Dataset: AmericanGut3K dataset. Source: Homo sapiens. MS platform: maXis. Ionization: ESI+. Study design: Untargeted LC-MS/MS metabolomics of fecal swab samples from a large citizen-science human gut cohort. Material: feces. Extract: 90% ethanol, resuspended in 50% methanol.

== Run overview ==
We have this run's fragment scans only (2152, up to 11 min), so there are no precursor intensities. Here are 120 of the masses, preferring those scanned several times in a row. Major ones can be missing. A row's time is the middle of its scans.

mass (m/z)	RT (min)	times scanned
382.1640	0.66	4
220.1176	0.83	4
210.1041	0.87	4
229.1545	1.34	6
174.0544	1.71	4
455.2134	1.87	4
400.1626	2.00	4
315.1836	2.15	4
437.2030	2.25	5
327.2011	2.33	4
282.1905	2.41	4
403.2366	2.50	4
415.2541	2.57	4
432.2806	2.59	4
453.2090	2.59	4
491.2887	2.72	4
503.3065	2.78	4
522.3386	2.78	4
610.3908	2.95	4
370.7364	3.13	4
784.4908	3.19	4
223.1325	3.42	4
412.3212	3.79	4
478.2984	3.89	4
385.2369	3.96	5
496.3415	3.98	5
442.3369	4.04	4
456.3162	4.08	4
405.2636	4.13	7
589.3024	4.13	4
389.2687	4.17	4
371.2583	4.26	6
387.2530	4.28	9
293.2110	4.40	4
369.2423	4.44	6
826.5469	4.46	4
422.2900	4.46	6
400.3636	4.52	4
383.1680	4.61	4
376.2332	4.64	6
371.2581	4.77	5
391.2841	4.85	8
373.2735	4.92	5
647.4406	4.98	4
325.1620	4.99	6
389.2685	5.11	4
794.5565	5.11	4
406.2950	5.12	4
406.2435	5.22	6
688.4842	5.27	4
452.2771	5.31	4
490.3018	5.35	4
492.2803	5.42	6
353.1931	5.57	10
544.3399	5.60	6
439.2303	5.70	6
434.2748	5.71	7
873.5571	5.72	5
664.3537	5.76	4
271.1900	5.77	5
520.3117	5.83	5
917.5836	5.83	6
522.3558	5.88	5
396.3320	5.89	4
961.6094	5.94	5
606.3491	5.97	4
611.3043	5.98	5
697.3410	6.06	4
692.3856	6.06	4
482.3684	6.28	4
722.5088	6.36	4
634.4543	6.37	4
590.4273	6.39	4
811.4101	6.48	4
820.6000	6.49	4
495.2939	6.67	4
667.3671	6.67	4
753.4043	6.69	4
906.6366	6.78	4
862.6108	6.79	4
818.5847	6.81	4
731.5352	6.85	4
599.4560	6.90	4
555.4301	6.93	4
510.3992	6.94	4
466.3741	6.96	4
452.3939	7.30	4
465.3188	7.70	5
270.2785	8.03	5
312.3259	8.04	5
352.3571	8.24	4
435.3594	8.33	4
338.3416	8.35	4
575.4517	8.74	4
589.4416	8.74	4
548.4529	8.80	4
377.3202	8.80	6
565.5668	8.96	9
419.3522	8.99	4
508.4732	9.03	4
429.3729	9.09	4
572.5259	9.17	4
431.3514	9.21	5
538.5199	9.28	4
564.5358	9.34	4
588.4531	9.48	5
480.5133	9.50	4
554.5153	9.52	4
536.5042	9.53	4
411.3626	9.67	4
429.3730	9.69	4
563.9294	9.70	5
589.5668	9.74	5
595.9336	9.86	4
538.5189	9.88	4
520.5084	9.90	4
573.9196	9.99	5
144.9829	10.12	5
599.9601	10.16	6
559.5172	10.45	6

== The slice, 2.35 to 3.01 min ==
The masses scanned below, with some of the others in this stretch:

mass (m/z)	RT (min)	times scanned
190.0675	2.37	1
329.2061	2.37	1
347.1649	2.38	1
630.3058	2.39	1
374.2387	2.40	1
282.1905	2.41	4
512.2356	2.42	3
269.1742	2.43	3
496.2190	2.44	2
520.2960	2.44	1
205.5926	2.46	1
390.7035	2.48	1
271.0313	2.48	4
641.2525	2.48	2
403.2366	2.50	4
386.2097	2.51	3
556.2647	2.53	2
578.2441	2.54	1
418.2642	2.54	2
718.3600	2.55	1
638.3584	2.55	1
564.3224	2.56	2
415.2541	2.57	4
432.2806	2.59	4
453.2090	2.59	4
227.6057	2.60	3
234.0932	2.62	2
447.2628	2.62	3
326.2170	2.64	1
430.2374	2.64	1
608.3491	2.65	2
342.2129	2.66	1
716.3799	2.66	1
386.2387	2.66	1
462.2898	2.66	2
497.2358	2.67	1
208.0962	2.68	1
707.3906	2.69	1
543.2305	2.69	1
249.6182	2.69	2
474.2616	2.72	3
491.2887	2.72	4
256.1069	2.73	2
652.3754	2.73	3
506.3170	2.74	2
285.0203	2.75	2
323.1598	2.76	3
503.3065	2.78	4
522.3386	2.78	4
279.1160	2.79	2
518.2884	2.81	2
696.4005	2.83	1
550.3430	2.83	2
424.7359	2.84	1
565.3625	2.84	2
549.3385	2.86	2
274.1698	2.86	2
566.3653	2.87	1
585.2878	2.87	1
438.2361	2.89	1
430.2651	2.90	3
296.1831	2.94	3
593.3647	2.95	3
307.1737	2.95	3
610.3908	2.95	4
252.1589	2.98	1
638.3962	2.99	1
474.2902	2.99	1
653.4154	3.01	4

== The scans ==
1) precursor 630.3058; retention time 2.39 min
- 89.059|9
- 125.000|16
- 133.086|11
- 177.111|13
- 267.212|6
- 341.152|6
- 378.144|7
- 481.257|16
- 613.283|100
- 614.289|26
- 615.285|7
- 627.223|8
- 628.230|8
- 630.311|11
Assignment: Small ions: 133.086 C6H13O3+, 89.059 C4H9O2+. No confident formula. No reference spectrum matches.

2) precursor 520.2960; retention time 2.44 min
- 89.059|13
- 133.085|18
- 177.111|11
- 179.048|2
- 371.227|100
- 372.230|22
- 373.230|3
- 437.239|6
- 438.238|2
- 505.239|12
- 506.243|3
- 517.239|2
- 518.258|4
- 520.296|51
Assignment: Small ions: 89.059 C4H9O2+. Formula candidates: C25H48NO6P2+ 0.11. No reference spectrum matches.

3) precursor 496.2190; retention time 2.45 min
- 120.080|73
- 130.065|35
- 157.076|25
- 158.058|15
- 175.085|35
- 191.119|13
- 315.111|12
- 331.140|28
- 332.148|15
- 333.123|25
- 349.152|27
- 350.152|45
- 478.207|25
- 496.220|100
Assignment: Losses from the precursor: H2O to 478.207. Small ions: 157.076 C10H9N2+, 130.065 C9H8N+, 120.080 C8H10N+. Formula candidates: C25H30N5O6+ 0.19. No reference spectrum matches.

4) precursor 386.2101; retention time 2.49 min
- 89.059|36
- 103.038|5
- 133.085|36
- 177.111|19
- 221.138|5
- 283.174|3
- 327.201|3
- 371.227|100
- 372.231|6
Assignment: Probably not a sample metabolite as such: magnesium adduct ion, MgC13H34N2O9+. This scan alone may not settle the call. Confidence 0.65.

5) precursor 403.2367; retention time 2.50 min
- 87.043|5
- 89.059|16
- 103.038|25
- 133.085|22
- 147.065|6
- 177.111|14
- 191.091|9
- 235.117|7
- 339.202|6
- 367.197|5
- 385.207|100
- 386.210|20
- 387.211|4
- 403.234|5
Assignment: Probably not a sample metabolite as such: magnesium adduct ion, MgC14H36N4O6Na+. Confidence 0.73.

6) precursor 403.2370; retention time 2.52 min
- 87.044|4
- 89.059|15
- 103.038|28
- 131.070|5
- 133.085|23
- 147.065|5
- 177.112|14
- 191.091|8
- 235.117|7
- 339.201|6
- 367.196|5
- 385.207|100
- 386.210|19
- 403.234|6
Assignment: Probably not a sample metabolite as such: magnesium adduct ion, MgC14H36N4O6Na+. Confidence 0.73.

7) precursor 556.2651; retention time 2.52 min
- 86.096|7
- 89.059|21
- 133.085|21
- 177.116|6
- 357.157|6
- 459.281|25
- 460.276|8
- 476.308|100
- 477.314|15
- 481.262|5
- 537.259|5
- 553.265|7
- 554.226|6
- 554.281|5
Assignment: Losses from the precursor: SO3 to 476.308. Ion formula probably C20H46NO14S+. This spectrum alone may not be enough to confirm it.

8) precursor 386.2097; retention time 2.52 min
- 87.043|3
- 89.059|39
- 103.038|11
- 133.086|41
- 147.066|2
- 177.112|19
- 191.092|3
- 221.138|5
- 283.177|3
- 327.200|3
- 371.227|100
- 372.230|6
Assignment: Probably not a sample metabolite as such: magnesium adduct ion, MgC13H34N2O9+. This scan alone may not settle the call. Confidence 0.65.

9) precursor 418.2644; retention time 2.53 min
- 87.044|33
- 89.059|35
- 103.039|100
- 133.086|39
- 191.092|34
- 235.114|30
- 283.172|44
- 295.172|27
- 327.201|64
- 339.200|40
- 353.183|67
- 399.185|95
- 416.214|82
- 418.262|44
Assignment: Losses from the precursor: C3H9NO2 to 327.201. Small ions: 133.086 C6H13O3+, 103.039 C4H7O3+, 89.059 C4H9O2+, 87.044 C4H7O2+. No confident formula. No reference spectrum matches.

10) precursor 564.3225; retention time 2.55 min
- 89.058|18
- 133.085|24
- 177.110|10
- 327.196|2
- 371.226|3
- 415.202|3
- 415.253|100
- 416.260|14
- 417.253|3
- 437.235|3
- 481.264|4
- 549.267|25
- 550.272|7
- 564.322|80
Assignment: Ion formula probably C27H50NO9S+. This spectrum alone may not be enough to confirm it. Confidence 0.55.

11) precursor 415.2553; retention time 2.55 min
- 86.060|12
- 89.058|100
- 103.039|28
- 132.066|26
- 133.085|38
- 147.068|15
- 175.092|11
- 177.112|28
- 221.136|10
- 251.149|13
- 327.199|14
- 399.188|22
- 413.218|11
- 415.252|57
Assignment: Assigned ions: 327.199 C14H31O8+, 251.149 C11H23O6+, 133.085 C6H13O3+, 103.039 C4H7O3+. The ion is C18H39O10+.

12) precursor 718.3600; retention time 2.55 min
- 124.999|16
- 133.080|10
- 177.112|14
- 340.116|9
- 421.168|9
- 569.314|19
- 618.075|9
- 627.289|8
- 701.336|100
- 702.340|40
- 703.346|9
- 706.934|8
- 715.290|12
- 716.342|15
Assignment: Assigned product ions: 701.336 C42H45N4O6+, 124.999 C4HN2O3+. Ion formula probably C42H48N5O6+. Confidence 0.59.

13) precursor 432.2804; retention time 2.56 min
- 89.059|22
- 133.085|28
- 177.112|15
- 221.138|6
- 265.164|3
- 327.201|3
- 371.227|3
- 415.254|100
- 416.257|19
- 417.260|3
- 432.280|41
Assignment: Losses from the precursor: NH3 to 415.254. Fragments: 415.254 C18H39O10+, 133.085 C6H13O3+. [M+NH4]+ of C18H38O10, probably Nonaethylene glycol, OCCOCCOCCOCCOCCOCCOCCOCCOCCO. Confidence 0.87. Class: Organooxygen compounds.
Ranked candidates for C18H38O10 [M+NH4]+:
- 0.87 Nonaethylene glycol, OCCOCCOCCOCCOCCOCCOCCOCCOCCO
- 0.13 other

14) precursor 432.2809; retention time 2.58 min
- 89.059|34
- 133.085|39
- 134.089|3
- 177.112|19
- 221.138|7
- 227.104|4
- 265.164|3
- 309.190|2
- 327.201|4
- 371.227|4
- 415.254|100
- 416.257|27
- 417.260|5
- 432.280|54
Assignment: Losses from the precursor: NH3 to 415.254. Assigned product ions: 415.254 C18H39O10+, 371.227 C16H35O9+, 221.138 C10H21O5+, 133.085 C6H13O3+, 89.059 C4H9O2+. [M+NH4]+ of C18H38O10, probably Nonaethylene glycol, OCCOCCOCCOCCOCCOCCOCCOCCOCCO. Confidence 0.87. Class: Organooxygen compounds.
Ranked candidates for C18H38O10 [M+NH4]+:
- 0.87 Nonaethylene glycol, OCCOCCOCCOCCOCCOCCOCCOCCOCCO
- 0.13 other

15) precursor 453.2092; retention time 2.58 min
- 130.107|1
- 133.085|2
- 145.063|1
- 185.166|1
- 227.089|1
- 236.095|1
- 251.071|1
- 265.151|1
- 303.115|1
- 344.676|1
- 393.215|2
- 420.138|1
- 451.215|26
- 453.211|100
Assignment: Appears at about the same time as scan 13, and the two masses fit one molecule, C18H38O10, as [M+NH4]+ there and [M+K]+ here. The ion is then C18H38KO10+.

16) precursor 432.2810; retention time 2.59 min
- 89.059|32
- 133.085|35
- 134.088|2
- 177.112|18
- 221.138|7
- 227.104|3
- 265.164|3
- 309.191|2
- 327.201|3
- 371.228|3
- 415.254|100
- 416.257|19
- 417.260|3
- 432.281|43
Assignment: Losses from the precursor: NH3 to 415.254. Peaks explained: 415.254 C18H39O10+, 133.085 C6H13O3+, 89.059 C4H9O2+. [M+NH4]+ of C18H38O10, probably Nonaethylene glycol, OCCOCCOCCOCCOCCOCCOCCOCCOCCO. Confidence 0.87. Class: Organooxygen compounds.
Ranked candidates for C18H38O10 [M+NH4]+:
- 0.87 Nonaethylene glycol, OCCOCCOCCOCCOCCOCCOCCOCCOCCO
- 0.13 other

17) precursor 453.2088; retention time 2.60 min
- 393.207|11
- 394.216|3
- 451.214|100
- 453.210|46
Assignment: Elutes with scan 13, and together they fit one molecule, C18H38O10, as [M+NH4]+ there and [M+K]+ here. So this ion is probably C18H38KO10+.

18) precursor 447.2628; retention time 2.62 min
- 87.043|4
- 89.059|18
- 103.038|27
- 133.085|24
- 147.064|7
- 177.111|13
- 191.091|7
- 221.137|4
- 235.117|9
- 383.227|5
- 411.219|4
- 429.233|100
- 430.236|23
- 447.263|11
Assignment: Small ions: 103.038 C4H7O3+, 89.059 C4H9O2+. No confident formula. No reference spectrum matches.

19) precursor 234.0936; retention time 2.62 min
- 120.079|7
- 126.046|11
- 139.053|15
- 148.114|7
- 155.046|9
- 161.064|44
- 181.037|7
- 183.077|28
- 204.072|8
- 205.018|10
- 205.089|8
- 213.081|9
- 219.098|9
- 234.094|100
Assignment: No confident formula. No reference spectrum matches.

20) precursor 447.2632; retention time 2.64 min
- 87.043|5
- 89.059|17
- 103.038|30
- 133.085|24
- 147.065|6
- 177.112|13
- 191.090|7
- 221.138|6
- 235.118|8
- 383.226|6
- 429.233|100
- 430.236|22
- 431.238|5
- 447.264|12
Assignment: Small ions: 103.038 C4H7O3+, 89.059 C4H9O2+. No confident formula. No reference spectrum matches.

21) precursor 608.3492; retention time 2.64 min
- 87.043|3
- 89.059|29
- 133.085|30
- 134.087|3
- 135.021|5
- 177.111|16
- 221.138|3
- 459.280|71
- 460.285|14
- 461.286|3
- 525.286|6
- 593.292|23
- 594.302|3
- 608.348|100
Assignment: Likely formula C25H50O15 ([M+NH4]+, ion C25H54NO15+). Confidence 0.87. Class: Organooxygen compounds. This scan alone may not settle the call.
Ranked candidates for C25H50O15 [M+NH4]+:
- 0.10 OCCOCCOCCOCCOCCOCCOCCOCCOCCOCCOC1OCC(O)C(O)C1O (in silico)
- 0.04 OCCOCCOCCOCCOCCOCCOCCOCCOCCOCCOC1OC(CO)C(O)C1O (in silico)
- 0.03 O=C(O)OCCOCCOCCOCCOCCOCCOCCOCCOCCOCCOCCOCCO
- 0.83 other

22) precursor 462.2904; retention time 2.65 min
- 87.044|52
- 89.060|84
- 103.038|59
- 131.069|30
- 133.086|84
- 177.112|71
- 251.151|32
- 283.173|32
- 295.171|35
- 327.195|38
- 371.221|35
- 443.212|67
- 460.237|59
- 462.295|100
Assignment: Small ions: 133.086 C6H13O3+, 103.038 C4H7O3+, 89.060 C4H9O2+, 87.044 C4H7O2+. No confident formula. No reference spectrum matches.

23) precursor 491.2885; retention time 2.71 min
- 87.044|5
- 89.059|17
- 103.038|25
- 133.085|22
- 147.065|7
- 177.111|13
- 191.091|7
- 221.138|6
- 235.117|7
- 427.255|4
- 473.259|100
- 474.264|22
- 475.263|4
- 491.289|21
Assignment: Ion formula probably C28H44O5P+. This spectrum alone may not be enough to confirm it.

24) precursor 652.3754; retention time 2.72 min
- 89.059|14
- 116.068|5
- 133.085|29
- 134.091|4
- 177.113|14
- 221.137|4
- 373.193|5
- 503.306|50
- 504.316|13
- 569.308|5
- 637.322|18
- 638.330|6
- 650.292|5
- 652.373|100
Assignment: Ion formula probably C27H58NO16+. This scan alone may not settle the call. Confidence 0.88.

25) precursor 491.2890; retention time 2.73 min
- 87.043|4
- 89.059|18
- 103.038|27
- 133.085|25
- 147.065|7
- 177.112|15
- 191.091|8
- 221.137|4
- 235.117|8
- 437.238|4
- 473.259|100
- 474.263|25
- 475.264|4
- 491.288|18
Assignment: Ion formula probably C28H44O5P+. This spectrum alone may not be enough to confirm it.

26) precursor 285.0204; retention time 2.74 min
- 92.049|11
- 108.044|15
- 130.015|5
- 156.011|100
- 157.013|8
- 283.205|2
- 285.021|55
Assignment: Fragments: 156.011 C6H6NO2S+, 108.044 C6H6NO+, 92.049 C6H6N+. [M+H]+ of C10H9ClN4O2S, probably Sulfachloropyridazine, Nc1ccc(S(=O)(=O)Nc2ccc(Cl)nn2)cc1. Confidence 0.90.
Ranked candidates for C10H9ClN4O2S [M+H]+:
- 0.90 Sulfachloropyridazine, Nc1ccc(S(=O)(=O)Nc2ccc(Cl)nn2)cc1
- 0.04 Sulfaclozine, Nc1ccc(S(=O)(=O)Nc2cncc(Cl)n2)cc1
- 0.06 other

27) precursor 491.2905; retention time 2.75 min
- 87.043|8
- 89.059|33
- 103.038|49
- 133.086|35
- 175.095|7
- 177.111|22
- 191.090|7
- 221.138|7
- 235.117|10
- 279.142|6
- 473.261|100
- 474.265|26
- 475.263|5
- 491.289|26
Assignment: Ion formula probably C28H44O5P+. This spectrum alone may not be enough to confirm it.

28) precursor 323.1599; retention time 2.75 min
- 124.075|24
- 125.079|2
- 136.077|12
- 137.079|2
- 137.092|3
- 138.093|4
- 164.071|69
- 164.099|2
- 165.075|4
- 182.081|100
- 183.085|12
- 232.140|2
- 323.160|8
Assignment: Peaks explained: 182.081 C9H12NO3+, 164.071 C9H10NO2+, 124.075 C7H10NO+. Ion formula probably C16H23N2O5+. Confidence 0.51.

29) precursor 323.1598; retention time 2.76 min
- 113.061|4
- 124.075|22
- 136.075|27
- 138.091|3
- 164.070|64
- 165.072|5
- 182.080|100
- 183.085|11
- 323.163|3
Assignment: Fragment formulas: 182.080 C9H12NO3+, 164.070 C9H10NO2+, 136.075 C8H10NO+. Ion formula probably C16H23N2O5+. Confidence 0.51.

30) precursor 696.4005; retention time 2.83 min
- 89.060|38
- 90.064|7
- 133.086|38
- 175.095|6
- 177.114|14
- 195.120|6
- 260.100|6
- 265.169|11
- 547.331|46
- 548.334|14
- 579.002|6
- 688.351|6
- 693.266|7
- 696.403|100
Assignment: Small ions: 133.086 C6H13O3+, 89.060 C4H9O2+. No confident formula. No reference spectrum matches.

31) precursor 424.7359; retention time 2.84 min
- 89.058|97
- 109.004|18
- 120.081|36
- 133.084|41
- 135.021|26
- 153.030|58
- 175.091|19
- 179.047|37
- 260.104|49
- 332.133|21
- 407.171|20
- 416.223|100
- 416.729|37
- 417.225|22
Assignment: Small ions: 120.081 C8H10N+. No confident formula. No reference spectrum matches.

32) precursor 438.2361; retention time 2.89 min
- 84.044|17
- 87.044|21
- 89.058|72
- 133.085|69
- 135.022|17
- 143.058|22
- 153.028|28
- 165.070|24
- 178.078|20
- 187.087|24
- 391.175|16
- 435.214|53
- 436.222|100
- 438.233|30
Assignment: Small ions: 89.058 C4H9O2+, 87.044 C4H7O2+, 84.044 C4H6NO+. No confident formula. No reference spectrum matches.

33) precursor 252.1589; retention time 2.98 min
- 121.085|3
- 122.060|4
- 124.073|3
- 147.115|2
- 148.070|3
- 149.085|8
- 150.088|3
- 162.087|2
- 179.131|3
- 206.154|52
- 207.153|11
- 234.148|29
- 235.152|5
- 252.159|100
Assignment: Losses from the precursor: H2O to 234.148, CH2O2 to 206.154. Formula candidates: C14H22NO3+ 0.97. The first would be C14H21NO3 as [M+H]+. Under C14H22NO3+: peaks explained: 234.148 C14H20NO2+, 206.154 C13H20NO+, 122.060 C7H8NO+. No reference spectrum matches.

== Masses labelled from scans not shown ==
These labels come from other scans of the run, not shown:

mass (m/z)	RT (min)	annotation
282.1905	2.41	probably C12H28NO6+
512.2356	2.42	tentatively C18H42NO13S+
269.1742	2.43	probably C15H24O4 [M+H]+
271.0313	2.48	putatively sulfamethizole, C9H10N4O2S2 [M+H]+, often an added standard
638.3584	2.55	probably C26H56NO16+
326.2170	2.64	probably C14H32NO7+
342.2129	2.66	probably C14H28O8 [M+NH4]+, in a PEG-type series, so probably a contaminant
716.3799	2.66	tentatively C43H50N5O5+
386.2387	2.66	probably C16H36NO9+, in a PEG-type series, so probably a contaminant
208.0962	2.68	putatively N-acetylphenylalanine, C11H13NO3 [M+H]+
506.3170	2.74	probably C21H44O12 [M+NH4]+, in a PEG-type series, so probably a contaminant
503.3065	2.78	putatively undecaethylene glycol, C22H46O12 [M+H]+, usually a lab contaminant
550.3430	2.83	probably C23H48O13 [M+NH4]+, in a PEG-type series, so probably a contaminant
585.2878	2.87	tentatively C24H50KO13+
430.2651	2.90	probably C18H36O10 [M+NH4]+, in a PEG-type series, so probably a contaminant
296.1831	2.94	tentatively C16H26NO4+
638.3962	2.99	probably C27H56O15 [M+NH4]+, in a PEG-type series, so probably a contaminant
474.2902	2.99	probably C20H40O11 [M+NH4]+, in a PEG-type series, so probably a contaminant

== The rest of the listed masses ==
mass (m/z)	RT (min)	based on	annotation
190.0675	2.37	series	likely a PEG-type polymer or detergent, in a series 44.026 Da apart in neutral mass
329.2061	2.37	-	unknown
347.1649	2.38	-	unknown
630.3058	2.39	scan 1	unknown
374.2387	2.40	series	likely a PEG-type polymer or detergent, in a series 44.026 Da apart in neutral mass
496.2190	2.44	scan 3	unknown
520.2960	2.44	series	likely a PEG-type polymer or detergent, in a series 44.026 Da apart in neutral mass
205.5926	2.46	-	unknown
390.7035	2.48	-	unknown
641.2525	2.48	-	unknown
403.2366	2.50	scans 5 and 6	probably a magnesium adduct ion
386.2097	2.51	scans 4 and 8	probably a magnesium adduct ion
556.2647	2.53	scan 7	tentatively C20H46NO14S+
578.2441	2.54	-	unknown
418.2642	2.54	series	likely a PEG-type polymer or detergent, in a series 44.026 Da apart in neutral mass
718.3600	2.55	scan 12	tentatively C42H48N5O6+
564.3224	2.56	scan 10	tentatively C27H50NO9S+, in a PEG-type series, so probably a contaminant
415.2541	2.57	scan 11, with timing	probably [M+H]+ of the molecule that gives 432.2806 (likely Nonaethylene glycol), usually a lab contaminant
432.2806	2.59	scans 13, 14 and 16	likely Nonaethylene glycol, C18H38O10 [M+NH4]+, usually a lab contaminant
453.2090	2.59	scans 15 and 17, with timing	probably [M+K]+ of the molecule that gives 432.2806 (likely Nonaethylene glycol), usually a lab contaminant
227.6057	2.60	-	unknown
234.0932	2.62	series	likely a PEG-type polymer or detergent, in a series 44.026 Da apart in neutral mass
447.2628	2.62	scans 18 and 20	unknown
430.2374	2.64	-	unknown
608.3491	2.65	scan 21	probably C25H50O15 [M+NH4]+, in a PEG-type series, so probably a contaminant
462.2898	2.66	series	likely a PEG-type polymer or detergent, in a series 44.026 Da apart in neutral mass
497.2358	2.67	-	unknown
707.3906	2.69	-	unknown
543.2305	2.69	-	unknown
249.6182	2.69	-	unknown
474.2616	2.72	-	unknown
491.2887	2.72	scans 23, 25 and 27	tentatively C28H44O5P+
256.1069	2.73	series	likely a PEG-type polymer or detergent, in a series 44.026 Da apart in neutral mass
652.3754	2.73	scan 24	tentatively C27H58NO16+, in a PEG-type series, so probably a contaminant
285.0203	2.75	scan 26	likely Sulfachloropyridazine, C10H9ClN4O2S [M+H]+, often an added standard
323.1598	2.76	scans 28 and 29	tentatively C16H23N2O5+
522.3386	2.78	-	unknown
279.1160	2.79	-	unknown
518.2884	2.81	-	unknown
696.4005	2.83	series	likely a PEG-type polymer or detergent, in a series 44.026 Da apart in neutral mass
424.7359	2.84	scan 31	unknown
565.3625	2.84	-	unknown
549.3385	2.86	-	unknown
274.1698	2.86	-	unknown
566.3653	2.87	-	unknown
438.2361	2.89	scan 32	unknown
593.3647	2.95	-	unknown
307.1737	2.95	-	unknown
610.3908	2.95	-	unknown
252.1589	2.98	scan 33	unknown
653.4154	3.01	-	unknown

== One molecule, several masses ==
- At 2.59 min, 3 masses probably come from one molecule, likely Nonaethylene glycol (C18H38O10), usually a lab contaminant: 432.2806 [M+NH4]+, 415.2541 [M+H]+ and 453.2090 [M+K]+.